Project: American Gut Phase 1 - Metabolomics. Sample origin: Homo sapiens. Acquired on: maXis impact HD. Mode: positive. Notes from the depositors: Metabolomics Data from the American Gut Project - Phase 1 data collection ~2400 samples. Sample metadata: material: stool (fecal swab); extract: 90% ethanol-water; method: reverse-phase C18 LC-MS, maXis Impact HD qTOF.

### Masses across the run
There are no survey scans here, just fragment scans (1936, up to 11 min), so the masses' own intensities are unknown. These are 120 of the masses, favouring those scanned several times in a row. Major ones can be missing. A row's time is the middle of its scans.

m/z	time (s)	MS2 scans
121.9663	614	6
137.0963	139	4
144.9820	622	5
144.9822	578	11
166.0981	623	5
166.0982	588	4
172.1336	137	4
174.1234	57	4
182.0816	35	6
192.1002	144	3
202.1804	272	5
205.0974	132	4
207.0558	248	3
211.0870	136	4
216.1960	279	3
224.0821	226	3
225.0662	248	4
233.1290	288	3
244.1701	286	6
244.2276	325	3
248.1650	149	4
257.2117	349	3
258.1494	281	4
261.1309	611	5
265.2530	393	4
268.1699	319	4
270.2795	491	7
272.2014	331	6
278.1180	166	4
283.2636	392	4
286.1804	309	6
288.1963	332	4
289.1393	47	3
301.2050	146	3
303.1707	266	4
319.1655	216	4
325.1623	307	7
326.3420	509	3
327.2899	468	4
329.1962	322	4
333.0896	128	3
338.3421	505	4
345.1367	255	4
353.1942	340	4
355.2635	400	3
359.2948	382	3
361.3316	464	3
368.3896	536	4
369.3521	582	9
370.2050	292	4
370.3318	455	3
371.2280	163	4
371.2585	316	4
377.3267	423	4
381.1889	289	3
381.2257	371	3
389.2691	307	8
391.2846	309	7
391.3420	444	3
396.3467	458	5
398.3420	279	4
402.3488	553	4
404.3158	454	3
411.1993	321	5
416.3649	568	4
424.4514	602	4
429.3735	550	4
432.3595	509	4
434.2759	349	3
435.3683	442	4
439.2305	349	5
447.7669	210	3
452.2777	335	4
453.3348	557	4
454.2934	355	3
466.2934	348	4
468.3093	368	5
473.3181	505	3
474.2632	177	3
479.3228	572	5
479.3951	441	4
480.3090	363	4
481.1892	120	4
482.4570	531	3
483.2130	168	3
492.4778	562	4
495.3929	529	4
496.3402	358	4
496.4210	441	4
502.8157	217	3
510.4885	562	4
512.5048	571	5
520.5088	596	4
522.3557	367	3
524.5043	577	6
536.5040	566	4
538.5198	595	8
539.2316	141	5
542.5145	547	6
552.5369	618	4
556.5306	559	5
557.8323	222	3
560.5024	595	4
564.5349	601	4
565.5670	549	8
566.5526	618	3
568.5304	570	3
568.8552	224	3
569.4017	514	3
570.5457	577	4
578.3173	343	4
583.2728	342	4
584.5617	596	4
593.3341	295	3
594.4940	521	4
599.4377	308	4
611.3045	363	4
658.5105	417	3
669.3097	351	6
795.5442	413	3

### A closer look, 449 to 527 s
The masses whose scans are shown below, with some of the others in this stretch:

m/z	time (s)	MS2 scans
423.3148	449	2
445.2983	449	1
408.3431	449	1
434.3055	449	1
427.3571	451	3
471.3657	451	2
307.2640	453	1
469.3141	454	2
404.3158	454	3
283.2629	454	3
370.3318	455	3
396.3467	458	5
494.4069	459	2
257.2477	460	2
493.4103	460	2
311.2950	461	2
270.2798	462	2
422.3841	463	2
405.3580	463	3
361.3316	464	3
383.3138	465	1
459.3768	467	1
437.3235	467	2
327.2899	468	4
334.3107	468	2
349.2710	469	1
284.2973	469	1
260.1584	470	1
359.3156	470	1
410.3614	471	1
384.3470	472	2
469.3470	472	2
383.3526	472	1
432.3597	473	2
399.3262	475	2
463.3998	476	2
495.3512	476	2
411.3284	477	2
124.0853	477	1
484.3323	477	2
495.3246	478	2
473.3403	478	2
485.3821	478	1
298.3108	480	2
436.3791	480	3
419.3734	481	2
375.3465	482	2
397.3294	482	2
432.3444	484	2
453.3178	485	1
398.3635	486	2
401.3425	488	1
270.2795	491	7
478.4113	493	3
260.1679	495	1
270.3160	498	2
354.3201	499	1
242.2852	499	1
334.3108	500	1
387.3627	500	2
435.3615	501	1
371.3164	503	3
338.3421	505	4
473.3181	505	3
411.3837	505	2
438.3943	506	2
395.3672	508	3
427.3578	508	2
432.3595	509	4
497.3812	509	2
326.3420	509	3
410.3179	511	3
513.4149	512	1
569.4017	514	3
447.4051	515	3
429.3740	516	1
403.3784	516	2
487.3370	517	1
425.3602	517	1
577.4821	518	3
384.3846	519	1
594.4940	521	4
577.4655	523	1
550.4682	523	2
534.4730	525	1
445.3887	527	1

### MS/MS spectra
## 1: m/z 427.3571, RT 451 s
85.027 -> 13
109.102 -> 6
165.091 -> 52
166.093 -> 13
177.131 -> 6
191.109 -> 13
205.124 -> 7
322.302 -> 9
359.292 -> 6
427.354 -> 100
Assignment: Small ions: 109.102 C8H13+. Candidate ion formulas, none certain: C29H47O2+, score 0.20. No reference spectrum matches.

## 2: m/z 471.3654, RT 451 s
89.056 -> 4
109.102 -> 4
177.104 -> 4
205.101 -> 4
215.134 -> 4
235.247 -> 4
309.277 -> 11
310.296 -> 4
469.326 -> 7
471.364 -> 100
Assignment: Ion formula C25H52NaO6+; adduct and structure open. Another ion of the same compound would help confirm this.

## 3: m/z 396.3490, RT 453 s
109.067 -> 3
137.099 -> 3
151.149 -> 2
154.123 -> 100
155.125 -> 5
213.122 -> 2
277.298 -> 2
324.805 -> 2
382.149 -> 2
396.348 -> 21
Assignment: Ion formula probably C24H46NO3+. This scan alone may not settle the call. Confidence 0.78.
Fragment ions:
  m/z 154.123 C9H16NO+
  m/z 396.348 C24H46NO3+ precursor

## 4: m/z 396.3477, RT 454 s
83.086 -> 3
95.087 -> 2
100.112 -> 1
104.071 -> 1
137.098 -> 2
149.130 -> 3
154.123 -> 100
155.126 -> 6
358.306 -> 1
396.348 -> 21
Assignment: Ion formula probably C24H46NO3+. Confidence 0.76.
Fragment ions:
  m/z 154.123 C9H16NO+
  m/z 396.348 C24H46NO3+ precursor

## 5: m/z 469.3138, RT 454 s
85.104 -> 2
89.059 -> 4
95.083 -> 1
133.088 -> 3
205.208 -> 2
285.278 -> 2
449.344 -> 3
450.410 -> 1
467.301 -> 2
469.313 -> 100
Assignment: Ion formula probably C24H46NaO7+. Another ion of the same compound would help confirm this.

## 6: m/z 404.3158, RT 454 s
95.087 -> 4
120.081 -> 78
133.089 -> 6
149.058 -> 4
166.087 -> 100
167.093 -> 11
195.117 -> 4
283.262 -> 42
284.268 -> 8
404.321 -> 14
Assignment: Tentatively Phe-C16:0, CCCCCCCCCCCCCCCC(=O)NC(Cc1ccccc1)C(=O)O or a related isomer (C25H41NO3, [M+H]+). This scan alone may not settle the call. Confidence 0.69.
Structure candidates for C25H41NO3 [M+H]+, most likely first:
  Phe-C16:0, CCCCCCCCCCCCCCCC(=O)NC(Cc1ccccc1)C(=O)O: 0.46
  other: 0.54
Fragment ions:
  m/z 120.081 C8H10N+
  m/z 166.087 C9H12NO2+
  m/z 195.117 C15H15+

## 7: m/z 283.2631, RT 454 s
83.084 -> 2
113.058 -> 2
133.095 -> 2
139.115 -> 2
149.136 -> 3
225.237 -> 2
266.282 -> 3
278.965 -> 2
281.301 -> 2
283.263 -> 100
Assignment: Ion formula C18H35O2+; adduct and structure open. This scan alone may not settle the call.

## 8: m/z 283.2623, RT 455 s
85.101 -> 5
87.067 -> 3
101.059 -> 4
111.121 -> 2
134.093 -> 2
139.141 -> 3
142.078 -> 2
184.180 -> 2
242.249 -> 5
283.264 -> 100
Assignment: Ion formula probably C18H35O2+. This scan alone may not settle the call.

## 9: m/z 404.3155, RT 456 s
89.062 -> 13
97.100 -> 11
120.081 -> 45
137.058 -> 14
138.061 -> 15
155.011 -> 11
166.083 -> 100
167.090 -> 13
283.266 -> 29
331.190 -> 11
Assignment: Ion formula C25H42NO3+; adduct and structure open. Some main peaks are unassigned, so the spectrum may be mixed.

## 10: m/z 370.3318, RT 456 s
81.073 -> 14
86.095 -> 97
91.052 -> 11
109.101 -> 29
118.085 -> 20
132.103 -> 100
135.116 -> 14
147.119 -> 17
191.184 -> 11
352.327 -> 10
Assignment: Ion formula C22H44NO3+; adduct and structure open.

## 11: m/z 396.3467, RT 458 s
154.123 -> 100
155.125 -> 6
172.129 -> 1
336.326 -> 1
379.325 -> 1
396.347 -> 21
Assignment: Ion formula probably C24H46NO3+. Confidence 0.83.
Fragment ions:
  m/z 154.123 C9H16NO+
  m/z 396.347 C24H46NO3+ precursor

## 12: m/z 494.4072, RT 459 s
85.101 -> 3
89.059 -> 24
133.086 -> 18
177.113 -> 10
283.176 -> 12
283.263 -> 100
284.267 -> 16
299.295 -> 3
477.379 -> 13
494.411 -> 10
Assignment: Ion formula C26H56NO7+; adduct and structure open.

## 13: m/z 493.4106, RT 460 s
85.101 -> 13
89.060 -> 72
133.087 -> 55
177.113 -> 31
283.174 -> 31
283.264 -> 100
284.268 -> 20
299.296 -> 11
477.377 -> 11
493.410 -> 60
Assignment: C27H57O7+; most likely C27H56O7 as [M+H]+. No structure assigned. Confidence 0.94. Likely class: Organooxygen compounds.
Structure candidates for C27H56O7 [M+H]+, most likely first:
  CCCCCCCCCCCCCCCOCCOCCOCCOCCOCCOCCO: 0.45
  other: 0.55
Fragment ions:
  m/z 85.101 C6H13+
  m/z 283.174 C12H27O7+
  m/z 477.377 C26H53O7+ (CH4 lost)
  m/z 493.410 C27H57O7+ precursor

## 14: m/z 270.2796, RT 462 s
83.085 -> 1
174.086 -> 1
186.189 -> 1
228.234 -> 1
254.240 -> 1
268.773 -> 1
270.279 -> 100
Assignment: Ion formula C17H36NO+; adduct and structure open. This scan alone may not settle the call.

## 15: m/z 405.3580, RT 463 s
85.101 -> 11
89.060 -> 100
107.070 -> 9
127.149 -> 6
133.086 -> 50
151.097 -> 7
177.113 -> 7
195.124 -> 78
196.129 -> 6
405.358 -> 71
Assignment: Tentatively 2-[2-[2-(2-pentadecoxyethoxy)ethoxy]ethoxy]ethanol, CCCCCCCCCCCCCCCOCCOCCOCCOCCO or a related isomer (C23H48O5, [M+H]+). Confidence 0.67. Likely class: Organooxygen compounds.
Fragment ions:
  m/z 85.101 C6H13+
  m/z 107.070 C4H11O3+
  m/z 127.149 C9H19+
  m/z 151.097 C6H15O4+
  m/z 405.358 C23H49O5+ precursor

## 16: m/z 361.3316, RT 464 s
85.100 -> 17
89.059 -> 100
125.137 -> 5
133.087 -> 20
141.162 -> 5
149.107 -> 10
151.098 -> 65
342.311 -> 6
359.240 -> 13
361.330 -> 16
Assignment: Tentatively 2-[2-(2-pentadecoxyethoxy)ethoxy]ethanol, CCCCCCCCCCCCCCCOCCOCCOCCO or a related isomer (C21H44O4, [M+H]+). Confidence 0.62. Likely class: Organooxygen compounds. This scan alone may not settle the call.

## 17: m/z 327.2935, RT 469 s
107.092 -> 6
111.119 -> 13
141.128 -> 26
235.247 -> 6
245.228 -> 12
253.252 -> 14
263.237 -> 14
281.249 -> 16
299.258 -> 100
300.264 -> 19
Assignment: Formula: undetermined. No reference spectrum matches.

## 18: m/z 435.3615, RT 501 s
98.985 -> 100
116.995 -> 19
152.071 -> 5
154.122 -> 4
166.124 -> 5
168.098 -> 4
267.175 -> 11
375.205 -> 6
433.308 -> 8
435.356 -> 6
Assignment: Tentatively Tris(2-ethylhexyl)phosphate, CCCCC(CC)COP(=O)(OCC(CC)CCCC)OCC(CC)CCCC or a related isomer (C24H51O4P, [M+H]+). This scan alone may not settle the call. Confidence 0.51.
Structure candidates for C24H51O4P [M+H]+, most likely first:
  Tris(2-ethylhexyl)phosphate, CCCCC(CC)COP(=O)(OCC(CC)CCCC)OCC(CC)CCCC: 0.31
  didodecyl hydrogen phosphate, CCCCCCCCCCCCOP(=O)(O)OCCCCCCCCCCCC: 0.06
  trioctyl phosphate, CCCCCCCCOP(=O)(OCCCCCCCC)OCCCCCCCC: 0.05
  other: 0.58
Fragment ions:
  m/z 98.985 H4O4P+
  m/z 435.356 C24H52O4P+ precursor

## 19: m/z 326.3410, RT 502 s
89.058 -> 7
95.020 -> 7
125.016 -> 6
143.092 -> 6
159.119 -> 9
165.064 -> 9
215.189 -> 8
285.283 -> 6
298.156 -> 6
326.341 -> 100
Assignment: Ion formula probably C21H44NO+. This scan alone may not settle the call.

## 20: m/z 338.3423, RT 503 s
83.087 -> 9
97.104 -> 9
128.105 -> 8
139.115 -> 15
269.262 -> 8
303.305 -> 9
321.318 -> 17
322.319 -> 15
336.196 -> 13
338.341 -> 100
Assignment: Ion formula probably C22H44NO+.

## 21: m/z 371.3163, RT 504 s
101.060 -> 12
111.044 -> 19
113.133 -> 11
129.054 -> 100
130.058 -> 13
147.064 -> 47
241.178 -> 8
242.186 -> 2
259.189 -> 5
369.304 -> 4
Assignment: Ion formula C22H43O4+; adduct and structure open. This scan alone may not settle the call. Confidence 0.94.
Fragment ions:
  m/z 101.060 C5H9O2+
  m/z 111.044 C6H7O2+
  m/z 113.133 C8H17+
  m/z 129.054 C6H9O3+

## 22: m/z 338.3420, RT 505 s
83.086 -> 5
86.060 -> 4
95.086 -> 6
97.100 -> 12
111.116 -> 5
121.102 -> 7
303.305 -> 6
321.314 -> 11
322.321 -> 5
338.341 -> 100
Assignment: Ion formula C22H44NO+; adduct and structure open.

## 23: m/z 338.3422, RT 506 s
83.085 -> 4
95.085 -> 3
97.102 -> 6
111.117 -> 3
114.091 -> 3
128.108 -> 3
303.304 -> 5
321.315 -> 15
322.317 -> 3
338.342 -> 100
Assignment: A weak lead: FA 22:1 amide, C22H43NO, [M+H]+. Confidence 0.50.
Fragment ions:
  m/z 83.085 C6H11+
  m/z 95.085 C7H11+
  m/z 111.117 C8H15+
  m/z 114.091 C6H12NO+
  m/z 128.108 C7H14NO+
  m/z 303.304 C22H39+ (H2O + NH3 lost)
  m/z 321.315 C22H41O+ (NH3 lost)
  m/z 338.342 C22H44NO+ precursor

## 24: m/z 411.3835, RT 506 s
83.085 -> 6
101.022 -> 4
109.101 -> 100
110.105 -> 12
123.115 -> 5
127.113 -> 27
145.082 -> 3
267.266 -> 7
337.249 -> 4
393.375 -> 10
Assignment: Ion formula C26H51O3+; adduct and structure open. This scan alone may not settle the call. Confidence 0.92.
Fragment ions:
  m/z 83.085 C6H11+
  m/z 109.101 C8H13+

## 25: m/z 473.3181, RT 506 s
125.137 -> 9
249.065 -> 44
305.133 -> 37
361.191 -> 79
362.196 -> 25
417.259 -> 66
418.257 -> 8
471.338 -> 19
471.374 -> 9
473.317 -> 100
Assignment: Appears at about the same time as scan 18, and together they fit one molecule, C24H51O4P, as [M+H]+ there and [M+K]+ here. Without that clue: Ion formula C29H46O3P+; adduct and structure open. This scan alone may not settle the call.

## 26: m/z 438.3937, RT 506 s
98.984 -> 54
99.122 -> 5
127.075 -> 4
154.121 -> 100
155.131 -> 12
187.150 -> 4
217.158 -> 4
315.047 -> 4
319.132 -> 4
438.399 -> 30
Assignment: Ion formula probably C27H52NO3+. This scan alone may not settle the call.

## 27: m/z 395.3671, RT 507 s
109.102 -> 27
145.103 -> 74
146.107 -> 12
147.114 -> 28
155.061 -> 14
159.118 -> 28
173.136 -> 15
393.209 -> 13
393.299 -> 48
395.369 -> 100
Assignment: Ion formula C29H47+; adduct and structure open. This scan alone may not settle the call. Some main peaks are unassigned, so the spectrum may be mixed.

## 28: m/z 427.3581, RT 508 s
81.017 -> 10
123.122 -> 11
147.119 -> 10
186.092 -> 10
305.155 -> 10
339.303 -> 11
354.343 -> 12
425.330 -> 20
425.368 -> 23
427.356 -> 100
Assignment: Ion formula probably C29H47O2+. This scan alone may not settle the call.

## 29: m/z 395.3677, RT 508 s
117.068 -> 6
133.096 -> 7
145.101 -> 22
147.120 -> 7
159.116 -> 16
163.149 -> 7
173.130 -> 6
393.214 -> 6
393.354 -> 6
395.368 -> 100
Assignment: Ion formula C29H47+; adduct and structure open.

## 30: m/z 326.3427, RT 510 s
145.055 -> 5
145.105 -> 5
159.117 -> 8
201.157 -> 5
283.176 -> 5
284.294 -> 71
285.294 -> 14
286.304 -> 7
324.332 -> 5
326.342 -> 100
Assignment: Ion formula C21H44NO+; adduct and structure open. This scan alone may not settle the call.

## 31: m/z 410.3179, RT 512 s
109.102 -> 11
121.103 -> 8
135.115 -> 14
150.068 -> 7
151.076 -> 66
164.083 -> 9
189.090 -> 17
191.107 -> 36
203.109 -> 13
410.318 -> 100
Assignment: Small ions: 151.076 C9H11O2+, 109.102 C8H13+. Formula: undetermined. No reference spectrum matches.

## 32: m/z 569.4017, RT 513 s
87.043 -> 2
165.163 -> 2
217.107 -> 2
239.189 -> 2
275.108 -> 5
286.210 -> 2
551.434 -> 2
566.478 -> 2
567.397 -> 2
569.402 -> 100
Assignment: Ion formula probably C30H58NaO8+. This scan alone may not settle the call.

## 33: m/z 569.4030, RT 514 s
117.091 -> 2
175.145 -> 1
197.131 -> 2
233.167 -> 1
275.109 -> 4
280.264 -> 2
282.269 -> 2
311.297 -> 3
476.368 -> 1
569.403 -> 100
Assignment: Ion formula probably C30H58NaO8+. This scan alone may not settle the call.

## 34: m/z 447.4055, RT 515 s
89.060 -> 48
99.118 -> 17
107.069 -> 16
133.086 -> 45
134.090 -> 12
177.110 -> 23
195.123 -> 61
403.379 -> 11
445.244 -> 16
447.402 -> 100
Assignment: C26H55O5+; most likely C26H54O5 as [M+H]+. No structure assigned. Confidence 0.90.
Structure candidates for C26H54O5 [M+H]+, most likely first:
  2-[2-[2-(2-octadecoxyethoxy)ethoxy]ethoxy]ethanol, CCCCCCCCCCCCCCCCCCOCCOCCOCCOCCO: 0.49
  other: 0.51
Fragment ions:
  m/z 195.123 C8H19O5+
  m/z 403.379 C24H51O4+ (C2H4O lost)
  m/z 447.402 C26H55O5+ precursor

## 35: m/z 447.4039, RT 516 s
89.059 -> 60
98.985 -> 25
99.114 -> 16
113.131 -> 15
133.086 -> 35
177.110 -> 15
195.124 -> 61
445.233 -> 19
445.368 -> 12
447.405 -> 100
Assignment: Ion formula C26H55O5+; adduct and structure open. This scan alone may not settle the call.

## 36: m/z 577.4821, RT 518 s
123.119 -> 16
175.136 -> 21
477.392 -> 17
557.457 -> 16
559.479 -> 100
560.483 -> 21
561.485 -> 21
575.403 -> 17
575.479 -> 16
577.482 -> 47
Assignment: Ion formula C36H65O5+; adduct and structure open. This scan alone may not settle the call.

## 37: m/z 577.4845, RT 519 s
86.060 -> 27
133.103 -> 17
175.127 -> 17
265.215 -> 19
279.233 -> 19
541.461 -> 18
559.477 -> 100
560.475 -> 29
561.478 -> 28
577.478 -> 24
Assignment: Ion formula C36H65O5+; adduct and structure open. This scan alone may not settle the call.

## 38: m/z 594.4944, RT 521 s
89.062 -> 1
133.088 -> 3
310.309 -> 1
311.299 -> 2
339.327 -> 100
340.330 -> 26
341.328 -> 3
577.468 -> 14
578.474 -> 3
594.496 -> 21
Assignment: C32H68NO8+; most likely C32H64O8 as [M+NH4]+. No structure assigned. Some main peaks are unassigned, so the spectrum may be mixed.

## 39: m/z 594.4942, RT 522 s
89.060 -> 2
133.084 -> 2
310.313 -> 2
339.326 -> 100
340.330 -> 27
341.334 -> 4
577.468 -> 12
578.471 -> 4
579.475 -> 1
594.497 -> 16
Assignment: Ion formula probably C32H68NO8+. Another ion of the same compound would help confirm this. Some main peaks are unassigned, so the spectrum may be mixed.

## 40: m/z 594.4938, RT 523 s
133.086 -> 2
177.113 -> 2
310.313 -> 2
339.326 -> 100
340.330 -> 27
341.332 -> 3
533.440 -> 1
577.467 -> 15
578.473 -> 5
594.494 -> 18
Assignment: C32H68NO8+; most likely C32H64O8 as [M+NH4]+. No structure assigned. Some main peaks are unassigned, so the spectrum may be mixed.

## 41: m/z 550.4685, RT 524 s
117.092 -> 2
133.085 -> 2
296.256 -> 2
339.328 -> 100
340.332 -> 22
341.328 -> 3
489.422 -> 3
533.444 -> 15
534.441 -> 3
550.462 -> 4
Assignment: C30H64NO7+; most likely C30H60O7 as [M+NH4]+. No structure assigned. Some main peaks are unassigned, so the spectrum may be mixed.

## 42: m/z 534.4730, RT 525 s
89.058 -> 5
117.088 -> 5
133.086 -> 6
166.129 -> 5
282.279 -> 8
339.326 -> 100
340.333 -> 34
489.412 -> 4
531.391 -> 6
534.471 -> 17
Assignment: Candidate ion formulas, none certain: C30H64NO6+, score 0.10. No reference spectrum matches.

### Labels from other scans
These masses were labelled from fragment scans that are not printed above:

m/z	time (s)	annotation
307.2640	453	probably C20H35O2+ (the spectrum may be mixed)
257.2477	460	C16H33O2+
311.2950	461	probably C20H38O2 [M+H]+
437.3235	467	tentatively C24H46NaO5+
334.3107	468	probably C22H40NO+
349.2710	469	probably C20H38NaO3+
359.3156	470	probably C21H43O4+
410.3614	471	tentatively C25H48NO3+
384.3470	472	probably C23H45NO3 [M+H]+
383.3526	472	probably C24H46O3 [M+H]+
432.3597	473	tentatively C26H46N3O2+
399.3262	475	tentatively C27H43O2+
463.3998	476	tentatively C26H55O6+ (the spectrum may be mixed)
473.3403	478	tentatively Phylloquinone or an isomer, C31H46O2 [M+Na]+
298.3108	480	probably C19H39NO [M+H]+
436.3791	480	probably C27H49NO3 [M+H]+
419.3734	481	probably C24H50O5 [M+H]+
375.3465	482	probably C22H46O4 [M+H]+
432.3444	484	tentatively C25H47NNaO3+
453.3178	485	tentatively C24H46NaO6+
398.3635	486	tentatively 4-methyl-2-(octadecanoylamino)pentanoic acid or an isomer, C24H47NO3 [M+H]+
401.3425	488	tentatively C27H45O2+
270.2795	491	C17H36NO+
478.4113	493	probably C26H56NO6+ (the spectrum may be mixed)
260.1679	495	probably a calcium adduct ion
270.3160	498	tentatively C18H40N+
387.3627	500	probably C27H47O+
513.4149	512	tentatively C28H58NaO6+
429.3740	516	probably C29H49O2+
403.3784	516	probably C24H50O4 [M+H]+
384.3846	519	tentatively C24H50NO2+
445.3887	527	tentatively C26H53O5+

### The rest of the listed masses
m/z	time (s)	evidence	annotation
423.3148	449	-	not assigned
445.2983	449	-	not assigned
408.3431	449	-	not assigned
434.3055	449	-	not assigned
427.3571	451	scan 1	not assigned
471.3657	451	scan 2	probably C25H52NaO6+
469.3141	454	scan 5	tentatively C24H46NaO7+
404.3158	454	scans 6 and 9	tentatively Phe-C16:0 or an isomer, C25H41NO3 [M+H]+
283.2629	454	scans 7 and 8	probably C18H35O2+
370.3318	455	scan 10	probably C22H44NO3+
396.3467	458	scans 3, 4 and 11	tentatively C24H46NO3+
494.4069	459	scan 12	probably C26H56NO7+
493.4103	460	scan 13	probably C27H56O7 [M+H]+
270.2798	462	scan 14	probably C17H36NO+
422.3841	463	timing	probably [M+NH4]+ of the molecule that gives 405.3580 (C23H48O5), usually a lab contaminant
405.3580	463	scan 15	tentatively 2-[2-[2-(2-pentadecoxyethoxy)ethoxy]ethoxy]ethanol or an isomer, C23H48O5 [M+H]+, usually a lab contaminant
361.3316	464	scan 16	tentatively 2-[2-(2-pentadecoxyethoxy)ethoxy]ethanol or an isomer, C21H44O4 [M+H]+, usually a lab contaminant
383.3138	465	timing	probably [M+Na]+ of the molecule that gives 361.3316 (tentatively 2-[2-(2-pentadecoxyethoxy)ethoxy]ethanol or an isomer), usually a lab contaminant
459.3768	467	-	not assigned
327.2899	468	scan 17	not assigned
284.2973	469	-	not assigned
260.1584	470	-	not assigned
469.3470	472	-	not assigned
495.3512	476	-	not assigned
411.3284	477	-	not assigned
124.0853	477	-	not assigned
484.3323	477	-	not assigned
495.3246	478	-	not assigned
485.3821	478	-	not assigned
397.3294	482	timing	probably [M+Na]+ of the molecule that gives 375.3465 (C22H46O4)
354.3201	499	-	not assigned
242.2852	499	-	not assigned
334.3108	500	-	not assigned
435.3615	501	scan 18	tentatively Tris(2-ethylhexyl)phosphate or an isomer, C24H51O4P [M+H]+, usually a lab contaminant
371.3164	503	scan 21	probably C22H43O4+
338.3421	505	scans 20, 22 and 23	tentatively FA 22:1 amide, C22H43NO [M+H]+, usually a lab contaminant
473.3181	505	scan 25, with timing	probably C29H46O3P+, though it may just be [M+K]+ of the molecule that gives 435.3615 (tentatively Tris(2-ethylhexyl)phosphate or an isomer), usually a lab contaminant
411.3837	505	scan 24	probably C26H51O3+
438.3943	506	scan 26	tentatively C27H52NO3+
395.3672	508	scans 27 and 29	probably C29H47+ (the spectrum may be mixed)
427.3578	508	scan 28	tentatively C29H47O2+
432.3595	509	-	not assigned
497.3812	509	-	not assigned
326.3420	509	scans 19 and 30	tentatively C21H44NO+
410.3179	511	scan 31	not assigned
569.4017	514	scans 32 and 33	tentatively C30H58NaO8+
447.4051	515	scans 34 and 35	probably C26H54O5 [M+H]+
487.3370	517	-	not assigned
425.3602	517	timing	probably [M+Na]+ of the molecule that gives 403.3784 (C24H50O4)
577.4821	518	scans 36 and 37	probably C36H65O5+
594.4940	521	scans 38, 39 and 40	probably C32H64O8 [M+NH4]+ (the spectrum may be mixed)
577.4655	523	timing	probably [M+H]+ of the molecule that gives 594.4940 (C32H64O8)
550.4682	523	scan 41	probably C30H60O7 [M+NH4]+ (the spectrum may be mixed)
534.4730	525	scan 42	not assigned

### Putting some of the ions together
- At 463 s, 2 masses probably come from one molecule, tentatively 2-[2-[2-(2-pentadecoxyethoxy)ethoxy]ethoxy]ethanol or an isomer (C23H48O5), usually a lab contaminant: 405.3580 [M+H]+ and 422.3841 [M+NH4]+.
- At 464 s, 2 masses probably come from one molecule, tentatively 2-[2-(2-pentadecoxyethoxy)ethoxy]ethanol or an isomer (C21H44O4), usually a lab contaminant: 361.3316 [M+H]+ and 383.3138 [M+Na]+.
- At 482 s, 2 masses probably come from one molecule, C22H46O4: 375.3465 [M+H]+ and 397.3294 [M+Na]+.
- At 516 s, 2 masses probably come from one molecule, C24H50O4: 403.3784 [M+H]+ and 425.3602 [M+Na]+.
- At 521 s, 2 masses probably come from one molecule, C32H64O8: 594.4940 [M+NH4]+ and 577.4655 [M+H]+.